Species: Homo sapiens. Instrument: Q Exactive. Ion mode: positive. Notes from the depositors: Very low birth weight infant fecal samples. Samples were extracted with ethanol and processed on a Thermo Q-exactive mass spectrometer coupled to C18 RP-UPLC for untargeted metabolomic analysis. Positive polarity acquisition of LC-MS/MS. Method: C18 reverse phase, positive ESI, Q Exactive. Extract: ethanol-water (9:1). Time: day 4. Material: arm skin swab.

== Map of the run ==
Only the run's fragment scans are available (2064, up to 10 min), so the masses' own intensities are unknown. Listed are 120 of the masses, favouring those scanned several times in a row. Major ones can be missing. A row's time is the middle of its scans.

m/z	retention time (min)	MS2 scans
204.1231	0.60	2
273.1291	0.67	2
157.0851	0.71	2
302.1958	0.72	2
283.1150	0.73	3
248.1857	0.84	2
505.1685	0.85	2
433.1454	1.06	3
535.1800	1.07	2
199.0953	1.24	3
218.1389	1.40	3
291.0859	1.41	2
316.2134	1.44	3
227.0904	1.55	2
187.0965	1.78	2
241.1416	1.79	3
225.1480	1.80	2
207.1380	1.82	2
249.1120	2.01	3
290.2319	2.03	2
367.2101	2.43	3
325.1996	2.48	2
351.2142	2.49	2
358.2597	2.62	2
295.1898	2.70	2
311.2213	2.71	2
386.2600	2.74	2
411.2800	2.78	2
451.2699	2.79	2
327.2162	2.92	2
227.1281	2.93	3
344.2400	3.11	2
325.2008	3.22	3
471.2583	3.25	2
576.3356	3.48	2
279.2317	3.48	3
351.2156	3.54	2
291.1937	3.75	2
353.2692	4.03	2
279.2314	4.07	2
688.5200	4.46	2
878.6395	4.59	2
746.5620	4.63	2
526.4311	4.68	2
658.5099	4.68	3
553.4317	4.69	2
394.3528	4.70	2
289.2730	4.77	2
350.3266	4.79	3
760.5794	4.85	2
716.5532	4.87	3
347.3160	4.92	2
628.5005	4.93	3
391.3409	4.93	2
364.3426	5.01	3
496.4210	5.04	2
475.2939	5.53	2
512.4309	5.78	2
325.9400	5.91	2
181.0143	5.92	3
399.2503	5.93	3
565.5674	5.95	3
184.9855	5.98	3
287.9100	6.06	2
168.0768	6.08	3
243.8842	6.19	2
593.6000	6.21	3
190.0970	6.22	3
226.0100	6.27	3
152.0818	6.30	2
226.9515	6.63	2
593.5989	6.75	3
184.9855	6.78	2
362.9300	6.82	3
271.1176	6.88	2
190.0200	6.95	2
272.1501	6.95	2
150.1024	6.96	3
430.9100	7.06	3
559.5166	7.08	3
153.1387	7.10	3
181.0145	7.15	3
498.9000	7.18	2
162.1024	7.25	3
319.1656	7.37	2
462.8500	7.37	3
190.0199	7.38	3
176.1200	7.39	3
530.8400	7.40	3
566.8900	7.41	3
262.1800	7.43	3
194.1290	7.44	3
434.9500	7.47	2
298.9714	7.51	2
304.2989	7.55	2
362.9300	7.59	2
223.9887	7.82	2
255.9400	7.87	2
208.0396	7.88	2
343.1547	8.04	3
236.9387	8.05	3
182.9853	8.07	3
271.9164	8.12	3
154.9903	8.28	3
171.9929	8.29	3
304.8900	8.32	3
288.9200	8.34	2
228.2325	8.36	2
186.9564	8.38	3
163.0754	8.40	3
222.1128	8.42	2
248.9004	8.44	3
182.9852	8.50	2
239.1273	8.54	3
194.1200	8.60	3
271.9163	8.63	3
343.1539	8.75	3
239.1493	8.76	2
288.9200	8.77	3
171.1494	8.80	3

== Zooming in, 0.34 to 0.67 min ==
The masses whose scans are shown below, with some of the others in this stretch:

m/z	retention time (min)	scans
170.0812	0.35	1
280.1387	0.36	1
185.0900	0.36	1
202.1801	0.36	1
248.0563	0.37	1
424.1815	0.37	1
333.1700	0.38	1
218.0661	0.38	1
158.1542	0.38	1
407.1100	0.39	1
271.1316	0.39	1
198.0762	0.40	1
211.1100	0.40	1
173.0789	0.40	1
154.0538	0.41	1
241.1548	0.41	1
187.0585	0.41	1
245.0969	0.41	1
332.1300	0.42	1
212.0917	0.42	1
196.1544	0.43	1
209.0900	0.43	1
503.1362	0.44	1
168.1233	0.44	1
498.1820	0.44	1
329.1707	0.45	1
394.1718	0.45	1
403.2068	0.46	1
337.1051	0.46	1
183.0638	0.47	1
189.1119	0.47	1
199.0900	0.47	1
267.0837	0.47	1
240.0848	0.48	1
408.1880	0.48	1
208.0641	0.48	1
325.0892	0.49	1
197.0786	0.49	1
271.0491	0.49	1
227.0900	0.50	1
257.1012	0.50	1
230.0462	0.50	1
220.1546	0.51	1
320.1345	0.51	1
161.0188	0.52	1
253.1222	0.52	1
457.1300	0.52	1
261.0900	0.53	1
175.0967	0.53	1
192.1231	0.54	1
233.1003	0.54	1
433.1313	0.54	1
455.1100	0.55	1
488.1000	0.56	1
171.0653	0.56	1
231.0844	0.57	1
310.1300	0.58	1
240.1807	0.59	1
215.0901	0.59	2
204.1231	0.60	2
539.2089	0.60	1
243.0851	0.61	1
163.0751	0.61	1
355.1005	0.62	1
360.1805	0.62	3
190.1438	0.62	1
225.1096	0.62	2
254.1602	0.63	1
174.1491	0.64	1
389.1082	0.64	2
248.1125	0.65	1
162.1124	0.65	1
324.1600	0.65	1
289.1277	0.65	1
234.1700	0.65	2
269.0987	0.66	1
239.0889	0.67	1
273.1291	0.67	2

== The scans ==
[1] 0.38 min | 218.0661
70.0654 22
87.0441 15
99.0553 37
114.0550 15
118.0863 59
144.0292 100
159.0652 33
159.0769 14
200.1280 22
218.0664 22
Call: Fragment formulas: 159.0652 C7H11O4+, 144.0292 C5H6NO4+, 118.0863 C5H12NO2+. Ion formula probably C8H12NO6+. (p = 0.59)

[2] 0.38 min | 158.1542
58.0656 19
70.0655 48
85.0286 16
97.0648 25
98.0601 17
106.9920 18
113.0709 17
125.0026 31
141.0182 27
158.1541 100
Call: Likely formula C9H19NO ([M+H]+, ion C9H20NO+).

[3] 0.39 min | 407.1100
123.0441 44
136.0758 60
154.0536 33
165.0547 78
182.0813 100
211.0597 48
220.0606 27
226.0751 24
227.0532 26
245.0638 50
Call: Tentative formulas, best first: C19H23N2O4S2+, score 0.16. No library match.

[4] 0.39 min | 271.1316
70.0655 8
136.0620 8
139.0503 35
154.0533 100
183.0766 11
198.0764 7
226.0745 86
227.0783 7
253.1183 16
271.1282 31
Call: Neutral losses: C2H7N to 226.0745. Small ions: 70.0655 C4H8N+. No formula scored well. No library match.

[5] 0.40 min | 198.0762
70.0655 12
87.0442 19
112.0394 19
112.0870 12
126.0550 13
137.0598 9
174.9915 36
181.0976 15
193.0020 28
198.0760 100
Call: Likely calcium adduct ion: CaC3H16N3O4+. (p = 0.56)

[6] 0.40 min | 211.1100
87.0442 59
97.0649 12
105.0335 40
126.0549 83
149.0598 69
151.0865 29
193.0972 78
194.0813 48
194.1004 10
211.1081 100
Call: Fragment formulas: 193.0972 C10H13N2O2+, 126.0549 C6H8NO2+. Likely formula C10H14N2O3 ([M+H]+, ion C10H15N2O3+). (p = 0.83)

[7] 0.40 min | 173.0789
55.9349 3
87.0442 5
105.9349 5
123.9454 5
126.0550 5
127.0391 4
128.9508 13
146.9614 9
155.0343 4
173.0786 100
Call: No formula scored well. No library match.

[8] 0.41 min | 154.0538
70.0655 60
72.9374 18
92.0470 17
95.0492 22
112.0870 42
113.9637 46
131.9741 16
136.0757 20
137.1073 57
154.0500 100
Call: No formula scored well. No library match.

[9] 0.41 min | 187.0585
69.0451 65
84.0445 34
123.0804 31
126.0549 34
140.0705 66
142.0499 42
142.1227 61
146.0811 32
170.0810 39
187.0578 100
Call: Small ions: 142.0499 C6H8NO3+, 84.0445 C4H6NO+, 69.0451 C3H5N2+. Commonly read as 84.0445 (glutamate or glutamine fragment), though other structures fit. No formula scored well. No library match.

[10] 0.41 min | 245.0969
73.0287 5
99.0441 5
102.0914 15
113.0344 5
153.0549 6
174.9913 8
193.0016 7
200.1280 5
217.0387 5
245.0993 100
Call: Small ions: 113.0344 C4H5N2O2+, 73.0287 C3H5O2+. No formula scored well. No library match.

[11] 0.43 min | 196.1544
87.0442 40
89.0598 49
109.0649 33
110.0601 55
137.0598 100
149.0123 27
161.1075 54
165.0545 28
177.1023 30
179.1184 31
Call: Ion formula probably C8H22NO4+. Some main peaks are unassigned, so the spectrum may be mixed.

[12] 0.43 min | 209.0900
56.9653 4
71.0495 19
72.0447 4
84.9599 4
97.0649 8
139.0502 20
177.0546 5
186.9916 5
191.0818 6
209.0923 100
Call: Fragments: 191.0818 C10H11N2O2+, 139.0502 C6H7N2O2+, 97.0649 C6H9O+, 72.0447 C3H6NO+, 71.0495 C4H7O+. Likely formula C10H12N2O3 ([M+H]+, ion C10H13N2O3+). (p = 0.84)

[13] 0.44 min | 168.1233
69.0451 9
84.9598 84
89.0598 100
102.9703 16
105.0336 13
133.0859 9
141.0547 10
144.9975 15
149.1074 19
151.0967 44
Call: Neutral losses: NH3 to 151.0967. Assigned ions: 151.0967 C6H15O4+, 133.0859 C6H13O3+, 89.0598 C4H9O2+. [M+NH4]+ of C6H14O4, probably Triethylene glycol, OCCOCCOCCO.

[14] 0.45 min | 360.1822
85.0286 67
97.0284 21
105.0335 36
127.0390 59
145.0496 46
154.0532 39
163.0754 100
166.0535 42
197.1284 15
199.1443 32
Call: Tentatively Di(propylene glycol) dibenzoate, CC(COCC(C)OC(=O)c1ccccc1)OC(=O)c1ccccc1 or a related isomer (C20H22O5, [M+NH4]+). (p = 0.60). Class: Benzene and substituted derivatives. A better scan would help confirm this.
Candidates for C20H22O5 [M+NH4]+, with the chance of each:
  0.29 Di(propylene glycol) dibenzoate, CC(COCC(C)OC(=O)c1ccccc1)OC(=O)c1ccccc1
  0.15 2-(2-benzoyloxypropoxy)propyl benzoate, CC(COC(=O)c1ccccc1)OCC(C)OC(=O)c1ccccc1
  0.08 2-(1-benzoyloxypropan-2-yloxy)propyl benzoate, CC(COC(=O)c1ccccc1)OC(C)COC(=O)c1ccccc1
  0.04 3-(3-benzoyloxypropoxy)propyl benzoate, O=C(OCCCOCCCOC(=O)c1ccccc1)c1ccccc1
  0.44 none of these

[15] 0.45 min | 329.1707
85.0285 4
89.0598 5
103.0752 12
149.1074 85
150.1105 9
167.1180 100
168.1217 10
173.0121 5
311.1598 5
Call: Neutral losses: C6H10O5 to 167.1180, C6H12O6 to 149.1074. Assigned product ions: 311.1598 C15H23N2O5+, 167.1180 C9H15N2O+, 149.1074 C9H13N2+, 103.0752 C5H11O2+, 89.0598 C4H9O2+, 85.0285 C4H5O2+. Ion formula probably C15H25N2O6+. (p = 0.64)

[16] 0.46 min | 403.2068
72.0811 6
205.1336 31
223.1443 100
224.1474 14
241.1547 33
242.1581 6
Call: Neutral losses: C6H10O5 to 241.1547, C6H12O6 to 223.1443. Ion formula probably C18H31N2O8+. Another ion of the same compound would help confirm this. (p = 0.73)

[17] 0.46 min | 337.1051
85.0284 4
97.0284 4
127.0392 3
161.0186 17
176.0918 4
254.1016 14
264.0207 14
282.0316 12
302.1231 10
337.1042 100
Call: Ion formula probably C18H18NaO5+. A better scan would help confirm this.

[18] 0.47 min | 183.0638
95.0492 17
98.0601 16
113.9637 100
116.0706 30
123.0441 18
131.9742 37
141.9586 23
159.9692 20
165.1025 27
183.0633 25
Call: Ion formula probably C9H11O4+. A better scan would help confirm this. Some main peaks are unassigned, so the spectrum may be mixed.

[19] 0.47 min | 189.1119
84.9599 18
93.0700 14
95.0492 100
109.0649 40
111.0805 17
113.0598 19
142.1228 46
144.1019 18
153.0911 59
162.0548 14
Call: Neutral losses: 2 H2O to 153.0911. Assigned product ions: 153.0911 C9H13O2+, 113.0598 C6H9O2+, 111.0805 C7H11O+, 109.0649 C7H9O+, 95.0492 C6H7O+, 93.0700 C7H9+. Likely formula C9H16O4 ([M+H]+, ion C9H17O4+). (p = 0.81)

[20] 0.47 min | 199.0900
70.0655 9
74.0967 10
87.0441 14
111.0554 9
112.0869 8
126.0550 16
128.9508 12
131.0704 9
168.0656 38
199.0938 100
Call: Small ions: 111.0554 C5H7N2O+, 74.0967 C4H12N+, 70.0655 C4H8N+. Commonly read as 70.0655 (proline immonium), though other structures fit. No formula scored well. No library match.

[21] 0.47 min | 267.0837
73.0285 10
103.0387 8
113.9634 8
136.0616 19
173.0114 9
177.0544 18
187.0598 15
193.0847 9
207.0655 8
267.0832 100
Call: Neutral losses: C2H2O3 to 193.0847. Small ions: 103.0387 C4H7O3+, 73.0285 C3H5O2+. No formula scored well. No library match.

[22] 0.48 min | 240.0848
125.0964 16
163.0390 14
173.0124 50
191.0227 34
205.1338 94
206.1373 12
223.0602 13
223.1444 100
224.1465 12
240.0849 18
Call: Ion formula probably C11H14NO5+. A better scan would help confirm this. Some main peaks are unassigned, so the spectrum may be mixed.

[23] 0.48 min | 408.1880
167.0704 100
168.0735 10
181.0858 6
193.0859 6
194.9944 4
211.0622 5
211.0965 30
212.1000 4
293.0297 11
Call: Tentatively COc1cc(CC(O)CO)cc(OC)c1OC1OC(CO)C(O)C(O)C1O or a related isomer (C17H26O10, [M+NH4]+). (p = 0.52)

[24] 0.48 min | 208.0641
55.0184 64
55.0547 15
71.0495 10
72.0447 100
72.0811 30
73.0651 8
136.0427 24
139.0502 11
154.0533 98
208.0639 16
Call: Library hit: 2-Acrylamido-2-methyl-1-propanesulfonic acid; C7H13NO4S; [M+H]+; C=CC(=O)NC(C)(C)CS(=O)(=O)O.

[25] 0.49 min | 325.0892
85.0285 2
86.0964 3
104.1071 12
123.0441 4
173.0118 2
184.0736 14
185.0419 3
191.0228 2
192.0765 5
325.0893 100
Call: Small ions: 104.1071 C5H14NO+, 86.0964 C5H12N+, 85.0285 C4H5O2+. Commonly read as 104.1071 (choline), though other structures fit. No formula scored well. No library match.

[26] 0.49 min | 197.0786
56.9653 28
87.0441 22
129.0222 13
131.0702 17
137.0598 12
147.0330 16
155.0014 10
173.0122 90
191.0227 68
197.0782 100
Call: Ion formula probably C8H14NaO4+. A better scan would help confirm this. Some main peaks are unassigned, so the spectrum may be mixed.

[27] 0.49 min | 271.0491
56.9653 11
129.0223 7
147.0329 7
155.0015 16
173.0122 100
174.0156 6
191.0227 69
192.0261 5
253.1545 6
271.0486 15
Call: Reads as metal adduct ion. (p = 0.67)

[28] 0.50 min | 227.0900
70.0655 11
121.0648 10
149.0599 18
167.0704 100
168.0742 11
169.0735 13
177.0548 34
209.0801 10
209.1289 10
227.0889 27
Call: Small ions: 70.0655 C4H8N+. No formula scored well. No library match.

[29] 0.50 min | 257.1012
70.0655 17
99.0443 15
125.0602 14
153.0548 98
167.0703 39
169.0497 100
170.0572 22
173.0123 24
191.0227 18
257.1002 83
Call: Neutral losses: C5H8O4 to 125.0602. Small ions: 70.0655 C4H8N+. Commonly read as 70.0655 (proline immonium), though other structures fit. No formula scored well. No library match.

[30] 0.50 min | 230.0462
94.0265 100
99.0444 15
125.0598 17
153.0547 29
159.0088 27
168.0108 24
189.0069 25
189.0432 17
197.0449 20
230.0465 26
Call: Elutes with scan 24, and the two masses fit one molecule, C7H13NO4S, as [M+H]+ there and [M+Na]+ here. [M+Na]+ of C7H13NO4S: 2-Acrylamido-2-methyl-1-propanesulfonic acid, C=CC(=O)NC(C)(C)CS(=O)(=O)O. Another ion of the same compound would help confirm this. (p = 0.93)

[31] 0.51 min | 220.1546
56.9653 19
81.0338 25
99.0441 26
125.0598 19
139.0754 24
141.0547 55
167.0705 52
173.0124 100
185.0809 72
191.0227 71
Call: Ion formula probably C10H22NO4+. A better scan would help confirm this. Some main peaks are unassigned, so the spectrum may be mixed.

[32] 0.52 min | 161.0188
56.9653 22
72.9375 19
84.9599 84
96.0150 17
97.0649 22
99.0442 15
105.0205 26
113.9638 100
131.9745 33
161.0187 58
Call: No formula scored well. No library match.

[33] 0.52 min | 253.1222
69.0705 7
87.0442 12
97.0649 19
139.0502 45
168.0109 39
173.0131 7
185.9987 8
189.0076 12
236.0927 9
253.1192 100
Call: Small ions: 87.0442 C4H7O2+, 69.0705 C5H9+. No formula scored well. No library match.

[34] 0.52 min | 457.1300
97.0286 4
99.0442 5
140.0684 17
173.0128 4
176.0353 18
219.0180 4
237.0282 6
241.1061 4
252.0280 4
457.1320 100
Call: Ion formula probably C18H26NaO12+. Another ion of the same compound would help confirm this.

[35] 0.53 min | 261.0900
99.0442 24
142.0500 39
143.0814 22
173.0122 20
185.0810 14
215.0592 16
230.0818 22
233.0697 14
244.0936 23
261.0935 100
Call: Small ions: 143.0814 C6H11N2O2+, 142.0500 C6H8NO3+. No formula scored well. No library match.

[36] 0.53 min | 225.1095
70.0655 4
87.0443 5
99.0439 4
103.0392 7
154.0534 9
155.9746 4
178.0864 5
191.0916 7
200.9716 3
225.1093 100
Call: Small ions: 103.0392 C4H7O3+, 87.0443 C4H7O2+, 70.0655 C4H8N+. Commonly read as 70.0655 (proline immonium), though other structures fit. No formula scored well. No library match.

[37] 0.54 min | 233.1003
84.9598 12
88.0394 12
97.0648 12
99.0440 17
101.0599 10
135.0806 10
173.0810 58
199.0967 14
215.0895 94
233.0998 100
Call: Neutral losses: H2O to 215.0895. Likely formula C8H18O6 ([M+Na]+, ion C8H18NaO6+). A better scan would help confirm this. (p = 0.78)

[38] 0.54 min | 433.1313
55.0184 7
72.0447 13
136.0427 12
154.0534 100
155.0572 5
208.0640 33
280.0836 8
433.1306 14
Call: Likely formula C14H28N2O9S2 ([M+H]+, ion C14H29N2O9S2+). (p = 0.78).
Candidates for C14H28N2O9S2 [M+H]+, with the chance of each:
  0.13 CC(C)(CS(=O)(=O)O)NC(=O)CCOCCC(=O)NC(C)(C)CS(=O)(=O)O (in silico)
  0.87 none of these

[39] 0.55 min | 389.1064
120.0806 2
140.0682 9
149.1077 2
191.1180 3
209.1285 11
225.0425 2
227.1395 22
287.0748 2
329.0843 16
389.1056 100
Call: Neutral losses: C2H4O2 to 329.0843. Ion formula probably C14H22NaO11+. Another ion of the same compound would help confirm this.

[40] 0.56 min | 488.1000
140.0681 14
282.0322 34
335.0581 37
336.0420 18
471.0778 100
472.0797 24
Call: Tentative formulas, best first: C17H23NNaO14+, score 0.31. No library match.

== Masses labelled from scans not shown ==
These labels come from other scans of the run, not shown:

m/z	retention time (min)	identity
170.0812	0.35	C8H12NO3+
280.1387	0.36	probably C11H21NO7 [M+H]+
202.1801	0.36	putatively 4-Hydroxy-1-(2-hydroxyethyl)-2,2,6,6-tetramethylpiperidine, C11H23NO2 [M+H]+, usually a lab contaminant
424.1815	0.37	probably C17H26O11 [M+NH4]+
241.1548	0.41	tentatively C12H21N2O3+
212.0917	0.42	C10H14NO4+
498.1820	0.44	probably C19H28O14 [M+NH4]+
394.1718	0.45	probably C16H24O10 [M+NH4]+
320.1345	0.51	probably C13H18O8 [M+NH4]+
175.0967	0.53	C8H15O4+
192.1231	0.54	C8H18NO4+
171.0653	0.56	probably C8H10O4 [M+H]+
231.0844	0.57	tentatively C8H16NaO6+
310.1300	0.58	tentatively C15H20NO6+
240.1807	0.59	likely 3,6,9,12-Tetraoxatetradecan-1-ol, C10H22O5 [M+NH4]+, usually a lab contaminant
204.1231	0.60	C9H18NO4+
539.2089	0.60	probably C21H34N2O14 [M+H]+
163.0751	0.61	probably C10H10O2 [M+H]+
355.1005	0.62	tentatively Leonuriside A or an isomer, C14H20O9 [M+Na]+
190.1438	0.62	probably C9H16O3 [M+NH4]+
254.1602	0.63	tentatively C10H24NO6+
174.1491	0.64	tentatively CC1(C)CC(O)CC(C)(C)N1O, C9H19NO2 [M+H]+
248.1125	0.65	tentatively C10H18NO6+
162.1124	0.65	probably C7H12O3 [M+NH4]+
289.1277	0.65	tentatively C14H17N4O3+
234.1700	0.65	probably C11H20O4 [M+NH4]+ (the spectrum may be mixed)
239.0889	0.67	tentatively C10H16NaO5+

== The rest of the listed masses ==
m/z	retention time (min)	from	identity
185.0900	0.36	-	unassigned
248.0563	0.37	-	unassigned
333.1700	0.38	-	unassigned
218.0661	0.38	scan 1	tentatively C8H12NO6+
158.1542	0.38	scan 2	probably C9H19NO [M+H]+
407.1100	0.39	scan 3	unassigned
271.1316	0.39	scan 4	unassigned
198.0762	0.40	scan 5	probably a calcium adduct ion
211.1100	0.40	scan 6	probably C10H14N2O3 [M+H]+
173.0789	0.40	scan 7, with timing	probably [M+Na]+ of the molecule that gives 168.1233 (likely Triethylene glycol), usually a lab contaminant
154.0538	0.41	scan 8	unassigned
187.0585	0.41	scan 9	unassigned
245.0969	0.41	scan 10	unassigned
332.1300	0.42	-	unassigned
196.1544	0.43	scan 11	tentatively C8H22NO4+ (the spectrum may be mixed)
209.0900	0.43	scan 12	probably C10H12N2O3 [M+H]+
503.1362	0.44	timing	probably [M+Na]+ of the molecule that gives 498.1820 (C19H28O14)
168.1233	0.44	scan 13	likely Triethylene glycol, C6H14O4 [M+NH4]+, usually a lab contaminant
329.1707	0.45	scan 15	tentatively C15H25N2O6+
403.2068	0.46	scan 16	tentatively C18H31N2O8+
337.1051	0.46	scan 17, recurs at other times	tentatively C18H18NaO5+ (perhaps background, or a peak's tail)
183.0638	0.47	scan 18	tentatively C9H11O4+ (the spectrum may be mixed)
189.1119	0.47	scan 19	probably C9H16O4 [M+H]+
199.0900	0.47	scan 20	unassigned
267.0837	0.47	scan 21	unassigned
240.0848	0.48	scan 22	tentatively C11H14NO5+ (the spectrum may be mixed)
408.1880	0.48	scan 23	tentatively COc1cc(CC(O)CO)cc(OC)c1OC1OC(CO)C(O)C(O)C1O or an isomer, C17H26O10 [M+NH4]+
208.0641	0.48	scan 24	putatively 2-Acrylamido-2-methyl-1-propanesulfonic acid, C7H13NO4S [M+H]+
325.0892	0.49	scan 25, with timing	probably [M+Na]+ of the molecule that gives 320.1345 (C13H18O8)
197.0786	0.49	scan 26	tentatively C8H14NaO4+ (the spectrum may be mixed)
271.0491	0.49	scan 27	probably a metal adduct ion
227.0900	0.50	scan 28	unassigned
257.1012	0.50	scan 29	unassigned
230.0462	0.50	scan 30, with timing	probably [M+Na]+ of the molecule that gives 208.0641 (putatively 2-Acrylamido-2-methyl-1-propanesulfonic acid)
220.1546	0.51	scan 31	tentatively C10H22NO4+ (the spectrum may be mixed)
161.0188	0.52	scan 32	unassigned
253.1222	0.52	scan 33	unassigned
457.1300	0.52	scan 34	tentatively C18H26NaO12+
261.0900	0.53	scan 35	unassigned
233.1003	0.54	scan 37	probably C8H18O6 [M+Na]+
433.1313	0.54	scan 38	probably C14H28N2O9S2 [M+H]+
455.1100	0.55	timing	probably [M+Na]+ of the molecule that gives 433.1313 (C14H28N2O9S2)
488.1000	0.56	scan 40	unassigned
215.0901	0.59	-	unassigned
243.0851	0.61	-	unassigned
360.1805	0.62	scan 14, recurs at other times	tentatively Di(propylene glycol) dibenzoate or an isomer, C20H22O5 [M+NH4]+, usually a lab contaminant (perhaps background, or a peak's tail)
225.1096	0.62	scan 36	unassigned
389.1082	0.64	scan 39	tentatively C14H22NaO11+
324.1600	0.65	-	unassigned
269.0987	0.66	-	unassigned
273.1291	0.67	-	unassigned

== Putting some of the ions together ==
- At 0.44 min, 2 masses probably come from one molecule, likely Triethylene glycol (C6H14O4), usually a lab contaminant: 168.1233 [M+NH4]+ and 173.0789 [M+Na]+.
- At 0.44 min, 2 masses probably come from one molecule, C19H28O14: 498.1820 [M+NH4]+ and 503.1362 [M+Na]+.
- At 0.48 min, 2 masses probably come from one molecule, putatively 2-Acrylamido-2-methyl-1-propanesulfonic acid (C7H13NO4S): 208.0641 [M+H]+ and 230.0462 [M+Na]+.
- At 0.51 min, 2 masses probably come from one molecule, C13H18O8: 320.1345 [M+NH4]+ and 325.0892 [M+Na]+.
- At 0.54 min, 2 masses probably come from one molecule, C14H28N2O9S2: 433.1313 [M+H]+ and 455.1100 [M+Na]+.